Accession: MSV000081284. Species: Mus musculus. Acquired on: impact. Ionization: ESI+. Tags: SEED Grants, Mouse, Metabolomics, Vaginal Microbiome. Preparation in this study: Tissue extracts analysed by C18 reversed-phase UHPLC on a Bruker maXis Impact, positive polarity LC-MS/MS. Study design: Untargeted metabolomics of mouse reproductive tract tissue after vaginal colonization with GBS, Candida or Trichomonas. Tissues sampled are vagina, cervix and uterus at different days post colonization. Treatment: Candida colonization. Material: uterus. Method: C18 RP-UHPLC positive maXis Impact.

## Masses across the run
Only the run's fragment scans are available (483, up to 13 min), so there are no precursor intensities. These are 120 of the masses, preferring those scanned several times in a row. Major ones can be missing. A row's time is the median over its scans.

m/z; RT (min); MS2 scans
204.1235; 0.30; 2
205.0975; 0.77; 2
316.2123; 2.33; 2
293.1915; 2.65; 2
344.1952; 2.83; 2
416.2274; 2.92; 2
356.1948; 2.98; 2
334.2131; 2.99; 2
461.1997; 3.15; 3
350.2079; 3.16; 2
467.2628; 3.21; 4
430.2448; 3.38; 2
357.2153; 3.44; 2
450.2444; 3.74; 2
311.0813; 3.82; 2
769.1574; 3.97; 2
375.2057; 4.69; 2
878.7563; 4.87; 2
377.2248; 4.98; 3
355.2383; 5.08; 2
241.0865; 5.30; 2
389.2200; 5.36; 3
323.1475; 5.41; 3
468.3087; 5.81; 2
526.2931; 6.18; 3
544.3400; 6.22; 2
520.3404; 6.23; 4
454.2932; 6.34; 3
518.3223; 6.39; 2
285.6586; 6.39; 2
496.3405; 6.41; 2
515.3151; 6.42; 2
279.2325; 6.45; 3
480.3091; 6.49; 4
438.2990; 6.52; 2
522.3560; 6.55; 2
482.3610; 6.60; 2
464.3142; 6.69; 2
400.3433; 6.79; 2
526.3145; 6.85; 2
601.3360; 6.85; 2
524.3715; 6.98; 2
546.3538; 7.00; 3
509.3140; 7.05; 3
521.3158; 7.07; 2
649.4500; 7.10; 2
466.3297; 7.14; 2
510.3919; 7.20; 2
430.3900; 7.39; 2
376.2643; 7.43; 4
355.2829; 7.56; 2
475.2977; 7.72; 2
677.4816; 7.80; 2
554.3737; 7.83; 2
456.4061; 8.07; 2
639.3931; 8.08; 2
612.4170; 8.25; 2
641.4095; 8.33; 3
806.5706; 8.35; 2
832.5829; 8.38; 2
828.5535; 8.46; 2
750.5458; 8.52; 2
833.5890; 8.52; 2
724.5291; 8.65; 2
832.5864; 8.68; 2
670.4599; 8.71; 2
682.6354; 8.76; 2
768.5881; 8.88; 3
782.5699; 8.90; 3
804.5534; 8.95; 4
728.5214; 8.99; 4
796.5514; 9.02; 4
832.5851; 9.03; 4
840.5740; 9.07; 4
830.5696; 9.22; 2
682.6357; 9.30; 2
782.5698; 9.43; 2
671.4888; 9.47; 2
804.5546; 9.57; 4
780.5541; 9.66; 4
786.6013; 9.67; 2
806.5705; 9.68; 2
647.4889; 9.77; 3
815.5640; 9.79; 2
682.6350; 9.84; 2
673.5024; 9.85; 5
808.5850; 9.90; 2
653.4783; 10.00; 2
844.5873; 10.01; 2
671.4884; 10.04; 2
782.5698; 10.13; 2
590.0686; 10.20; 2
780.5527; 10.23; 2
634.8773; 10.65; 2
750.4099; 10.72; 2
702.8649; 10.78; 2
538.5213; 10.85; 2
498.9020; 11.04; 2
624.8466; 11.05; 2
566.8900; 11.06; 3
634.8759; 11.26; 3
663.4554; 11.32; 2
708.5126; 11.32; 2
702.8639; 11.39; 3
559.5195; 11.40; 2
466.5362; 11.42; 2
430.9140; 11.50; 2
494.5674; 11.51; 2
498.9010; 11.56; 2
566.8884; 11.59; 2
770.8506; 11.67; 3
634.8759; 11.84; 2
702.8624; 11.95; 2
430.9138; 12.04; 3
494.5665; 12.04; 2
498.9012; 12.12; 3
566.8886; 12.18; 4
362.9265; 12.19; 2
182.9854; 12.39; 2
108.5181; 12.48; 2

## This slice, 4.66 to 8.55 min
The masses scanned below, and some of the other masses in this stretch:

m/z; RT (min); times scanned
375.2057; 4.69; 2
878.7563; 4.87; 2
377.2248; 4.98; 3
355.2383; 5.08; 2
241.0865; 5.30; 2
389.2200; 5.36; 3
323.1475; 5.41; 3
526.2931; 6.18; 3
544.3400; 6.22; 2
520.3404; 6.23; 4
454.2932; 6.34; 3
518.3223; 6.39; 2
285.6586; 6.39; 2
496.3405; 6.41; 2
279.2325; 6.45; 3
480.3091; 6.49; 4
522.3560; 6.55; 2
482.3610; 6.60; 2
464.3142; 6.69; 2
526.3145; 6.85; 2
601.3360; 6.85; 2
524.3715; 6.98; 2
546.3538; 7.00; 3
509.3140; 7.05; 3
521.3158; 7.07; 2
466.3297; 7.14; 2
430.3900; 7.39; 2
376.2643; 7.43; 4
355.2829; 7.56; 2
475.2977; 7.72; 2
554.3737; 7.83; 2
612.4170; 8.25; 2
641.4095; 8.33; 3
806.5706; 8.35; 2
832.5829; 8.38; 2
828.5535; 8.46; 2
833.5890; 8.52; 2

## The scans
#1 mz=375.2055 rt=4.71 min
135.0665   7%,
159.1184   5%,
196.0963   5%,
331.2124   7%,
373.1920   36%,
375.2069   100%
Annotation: Best ion formula, uncertain: C24H27N2O2+. This scan alone may not settle the call.

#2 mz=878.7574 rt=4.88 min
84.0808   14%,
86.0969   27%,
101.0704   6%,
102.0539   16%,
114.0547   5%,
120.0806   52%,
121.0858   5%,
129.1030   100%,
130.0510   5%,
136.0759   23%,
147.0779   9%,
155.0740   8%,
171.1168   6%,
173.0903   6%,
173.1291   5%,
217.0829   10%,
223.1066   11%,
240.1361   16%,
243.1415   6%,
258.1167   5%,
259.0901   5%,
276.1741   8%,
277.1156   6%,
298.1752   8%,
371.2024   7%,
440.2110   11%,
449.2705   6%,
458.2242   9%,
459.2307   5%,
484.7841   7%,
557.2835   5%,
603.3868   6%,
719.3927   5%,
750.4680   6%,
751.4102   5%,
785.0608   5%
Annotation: Low-mass fragments fit 171.1168 C13H15+, 129.1030 C6H13N2O+, 120.0806 C8H10N+, 114.0547 C5H8NO2+, 101.0704 C4H9N2O+, 86.0969 C5H12N+, 84.0808 C5H10N+. Possible markers: 120.0806 (phenylalanine immonium), 86.0969 (leucine or isoleucine immonium).

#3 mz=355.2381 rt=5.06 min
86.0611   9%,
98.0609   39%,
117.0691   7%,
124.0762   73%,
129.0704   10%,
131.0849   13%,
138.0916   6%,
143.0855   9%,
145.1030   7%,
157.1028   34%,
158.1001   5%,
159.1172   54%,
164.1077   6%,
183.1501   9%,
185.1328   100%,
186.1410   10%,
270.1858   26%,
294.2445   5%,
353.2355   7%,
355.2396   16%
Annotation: Best ion formula, uncertain: C22H31N2O2+. Confidence 0.77.
Assigned peaks:
86.0611: C4H8NO+
98.0609: C5H8NO+
117.0691: C9H9+
124.0762: C7H10NO+
129.0704: C10H9+
131.0849: C10H11+
138.0916: C8H12NO+
143.0855: C11H11+
159.1172: C12H15+
164.1077: C10H14NO+
183.1501: C10H19N2O+
185.1328: C14H17+
186.1410: C14H18+•
270.1858: C18H24NO+ loss of C4H7NO

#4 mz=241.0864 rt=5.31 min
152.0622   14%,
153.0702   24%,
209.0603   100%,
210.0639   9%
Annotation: [M+H]+ of C15H12O3, probably Methyl 2-benzoylbenzoate, COC(=O)c1ccccc1C(=O)c1ccccc1. Confidence 0.78. Class: Benzene and substituted derivatives.
Assigned peaks:
152.0622: C12H8+•
153.0702: C12H9+ loss of C3H4O3
209.0603: C14H9O2+ loss of CH4O
Structure candidates for C15H12O3 [M+H]+, most likely first:
Methyl 2-benzoylbenzoate, COC(=O)c1ccccc1C(=O)c1ccccc1: 0.78
not listed: 0.22

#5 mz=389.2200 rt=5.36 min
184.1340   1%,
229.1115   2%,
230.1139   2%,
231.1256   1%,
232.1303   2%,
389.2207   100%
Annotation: Best ion formula, uncertain: C23H30N2NaO2+. This scan alone may not settle the call. Confidence 0.79.
Assigned peaks:
184.1340: C10H18NO2+
231.1256: C14H17NO2+•
232.1303: C12H19NNaO2+
389.2207: C23H30N2NaO2+ precursor

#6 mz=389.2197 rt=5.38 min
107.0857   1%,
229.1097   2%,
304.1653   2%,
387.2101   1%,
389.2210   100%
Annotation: Best ion formula, uncertain: C23H30N2NaO2+. This scan alone may not settle the call. Confidence 0.80.
Assigned peaks:
107.0857: C8H11+
229.1097: C14H15NO2+•
389.2210: C23H30N2NaO2+ precursor

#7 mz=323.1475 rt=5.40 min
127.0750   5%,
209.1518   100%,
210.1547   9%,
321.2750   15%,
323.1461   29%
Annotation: Composition C15H24NaO6+; not identified further. This scan alone may not settle the call. Confidence 0.90.
Assigned peaks:
127.0750: C7H11O2+
209.1518: C11H22NaO2+
323.1461: C15H24NaO6+ precursor

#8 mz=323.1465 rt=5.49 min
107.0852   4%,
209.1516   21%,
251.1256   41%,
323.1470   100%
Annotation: Composition C15H24NaO6+; not identified further. Confidence 0.92.
Assigned peaks:
107.0852: C8H11+
209.1516: C11H22NaO2+
251.1256: C12H20NaO4+ loss of C3H4O2
323.1470: C15H24NaO6+ precursor

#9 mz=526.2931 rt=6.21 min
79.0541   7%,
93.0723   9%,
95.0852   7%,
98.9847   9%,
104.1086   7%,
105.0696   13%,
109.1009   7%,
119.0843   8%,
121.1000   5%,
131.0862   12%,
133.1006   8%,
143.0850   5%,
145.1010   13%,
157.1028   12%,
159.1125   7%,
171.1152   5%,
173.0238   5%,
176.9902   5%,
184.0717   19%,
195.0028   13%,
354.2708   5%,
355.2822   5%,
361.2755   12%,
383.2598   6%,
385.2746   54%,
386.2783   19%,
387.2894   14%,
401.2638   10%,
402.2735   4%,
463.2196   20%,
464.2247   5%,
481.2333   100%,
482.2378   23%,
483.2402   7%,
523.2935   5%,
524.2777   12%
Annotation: Composition C27H45NO7P+; not identified further. This scan alone may not settle the call.

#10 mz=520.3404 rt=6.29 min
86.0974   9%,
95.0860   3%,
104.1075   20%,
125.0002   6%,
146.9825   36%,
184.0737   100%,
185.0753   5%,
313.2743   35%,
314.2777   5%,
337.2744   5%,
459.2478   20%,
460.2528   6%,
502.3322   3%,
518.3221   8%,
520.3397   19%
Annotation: A weak lead: LPC 18:2, C26H50NO7P, [M+H]+. Confidence 0.54.
Assigned peaks:
86.0974: C5H12N+
104.1075: C5H14NO+
125.0002: C2H6O4P+
184.0737: C5H15NO4P+
313.2743: C19H37O3+
337.2744: C21H37O3+
520.3397: C26H51NO7P+ precursor

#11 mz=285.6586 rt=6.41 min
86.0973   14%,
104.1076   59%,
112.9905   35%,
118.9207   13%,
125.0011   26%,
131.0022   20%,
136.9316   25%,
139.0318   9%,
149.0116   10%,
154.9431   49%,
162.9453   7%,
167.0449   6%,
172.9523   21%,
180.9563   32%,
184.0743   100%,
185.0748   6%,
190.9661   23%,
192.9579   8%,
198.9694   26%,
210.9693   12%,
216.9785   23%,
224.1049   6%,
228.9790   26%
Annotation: Likely inorganic or metal-containing ion. This scan alone may not settle the call. Confidence 0.78.

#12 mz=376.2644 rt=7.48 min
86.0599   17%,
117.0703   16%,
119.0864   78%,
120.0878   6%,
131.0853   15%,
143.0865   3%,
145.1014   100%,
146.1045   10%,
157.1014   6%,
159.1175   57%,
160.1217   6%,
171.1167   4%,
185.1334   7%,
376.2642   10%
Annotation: Likely formula C26H33NO ([M+H]+, ion C26H34NO+). Confidence 0.88.
Assigned peaks:
86.0599: C4H8NO+
117.0703: C9H9+
119.0864: C9H11+
131.0853: C10H11+
145.1014: C11H13+
157.1014: C12H13+
159.1175: C12H15+
185.1334: C14H17+
376.2642: C26H34NO+ precursor

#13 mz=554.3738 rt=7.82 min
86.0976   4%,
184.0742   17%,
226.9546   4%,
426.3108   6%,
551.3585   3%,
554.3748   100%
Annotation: Formula candidates: C27H58NO6P2+, score 0.08.

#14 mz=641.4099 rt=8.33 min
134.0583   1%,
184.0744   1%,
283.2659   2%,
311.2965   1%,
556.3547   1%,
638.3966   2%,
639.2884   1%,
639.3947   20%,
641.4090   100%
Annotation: Formula candidates: C31H61O13+, score 0.17.

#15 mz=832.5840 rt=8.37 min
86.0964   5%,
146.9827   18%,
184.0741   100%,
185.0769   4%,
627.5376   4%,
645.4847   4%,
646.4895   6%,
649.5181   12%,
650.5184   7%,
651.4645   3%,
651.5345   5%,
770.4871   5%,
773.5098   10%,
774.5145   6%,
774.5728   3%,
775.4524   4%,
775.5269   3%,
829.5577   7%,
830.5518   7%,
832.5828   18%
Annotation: Best ion formula, uncertain: C46H84NNaO8P+. Confidence 0.61. Class: Glycerophospholipids.
Assigned peaks:
86.0964: C5H12N+
146.9827: C2H5NaO4P+
773.5098: C43H75NaO8P+ loss of C3H9N
832.5828: C46H84NNaO8P+ precursor

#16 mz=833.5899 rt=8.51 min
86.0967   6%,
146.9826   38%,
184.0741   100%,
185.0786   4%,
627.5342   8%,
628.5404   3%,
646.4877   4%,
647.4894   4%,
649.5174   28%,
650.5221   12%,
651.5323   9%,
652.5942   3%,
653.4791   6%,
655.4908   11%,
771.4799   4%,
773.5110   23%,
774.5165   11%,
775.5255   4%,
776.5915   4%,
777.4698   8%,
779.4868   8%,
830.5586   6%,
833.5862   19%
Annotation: A weak lead: PC 40:7, C48H82NO8P, [M+H]+. The selected precursor is its M+1 isotope peak. Confidence 0.58.

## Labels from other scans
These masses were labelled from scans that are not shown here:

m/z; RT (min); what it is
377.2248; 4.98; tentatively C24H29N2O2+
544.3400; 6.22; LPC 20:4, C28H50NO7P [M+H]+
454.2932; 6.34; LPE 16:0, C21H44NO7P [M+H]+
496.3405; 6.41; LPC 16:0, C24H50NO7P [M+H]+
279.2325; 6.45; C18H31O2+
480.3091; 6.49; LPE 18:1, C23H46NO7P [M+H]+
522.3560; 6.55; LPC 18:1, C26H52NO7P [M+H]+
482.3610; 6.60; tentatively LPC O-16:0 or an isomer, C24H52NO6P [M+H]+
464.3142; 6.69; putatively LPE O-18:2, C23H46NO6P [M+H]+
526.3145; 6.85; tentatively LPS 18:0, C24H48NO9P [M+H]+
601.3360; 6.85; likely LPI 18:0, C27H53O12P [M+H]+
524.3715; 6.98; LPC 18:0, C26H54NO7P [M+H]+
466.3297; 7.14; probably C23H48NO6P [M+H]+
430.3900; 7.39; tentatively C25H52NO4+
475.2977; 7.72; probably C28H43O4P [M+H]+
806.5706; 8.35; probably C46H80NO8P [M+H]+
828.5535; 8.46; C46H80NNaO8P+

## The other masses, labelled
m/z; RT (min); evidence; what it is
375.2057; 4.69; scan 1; tentatively C24H27N2O2+
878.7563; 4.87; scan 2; unknown
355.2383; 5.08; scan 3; tentatively C22H31N2O2+
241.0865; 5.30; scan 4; likely Methyl 2-benzoylbenzoate, C15H12O3 [M+H]+, usually a lab contaminant
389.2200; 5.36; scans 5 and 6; tentatively C23H30N2NaO2+
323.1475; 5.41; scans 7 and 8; probably C15H24NaO6+
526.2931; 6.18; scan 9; probably C27H45NO7P+
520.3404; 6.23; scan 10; tentatively LPC 18:2, C26H50NO7P [M+H]+
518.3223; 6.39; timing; probably [M+Na]+ of the molecule that gives 496.3405 (LPC 16:0)
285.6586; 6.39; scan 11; probably an inorganic or metal-containing ion
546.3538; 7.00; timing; probably [M+Na]+ of the molecule that gives 524.3715 (LPC 18:0)
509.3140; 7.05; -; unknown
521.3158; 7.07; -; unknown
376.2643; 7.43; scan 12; probably C26H33NO [M+H]+
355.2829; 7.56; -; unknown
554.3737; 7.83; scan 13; unknown
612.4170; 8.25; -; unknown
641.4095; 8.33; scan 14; unknown
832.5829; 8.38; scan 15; tentatively C46H84NNaO8P+
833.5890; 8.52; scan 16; perhaps an isotope peak of C48H83NO8P+

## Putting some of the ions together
- At 6.41 min, 2 masses probably come from one molecule, LPC 16:0 (C24H50NO7P): 496.3405 [M+H]+ and 518.3223 [M+Na]+.
- At 6.98 min, 2 masses probably come from one molecule, LPC 18:0 (C26H54NO7P): 524.3715 [M+H]+ and 546.3538 [M+Na]+.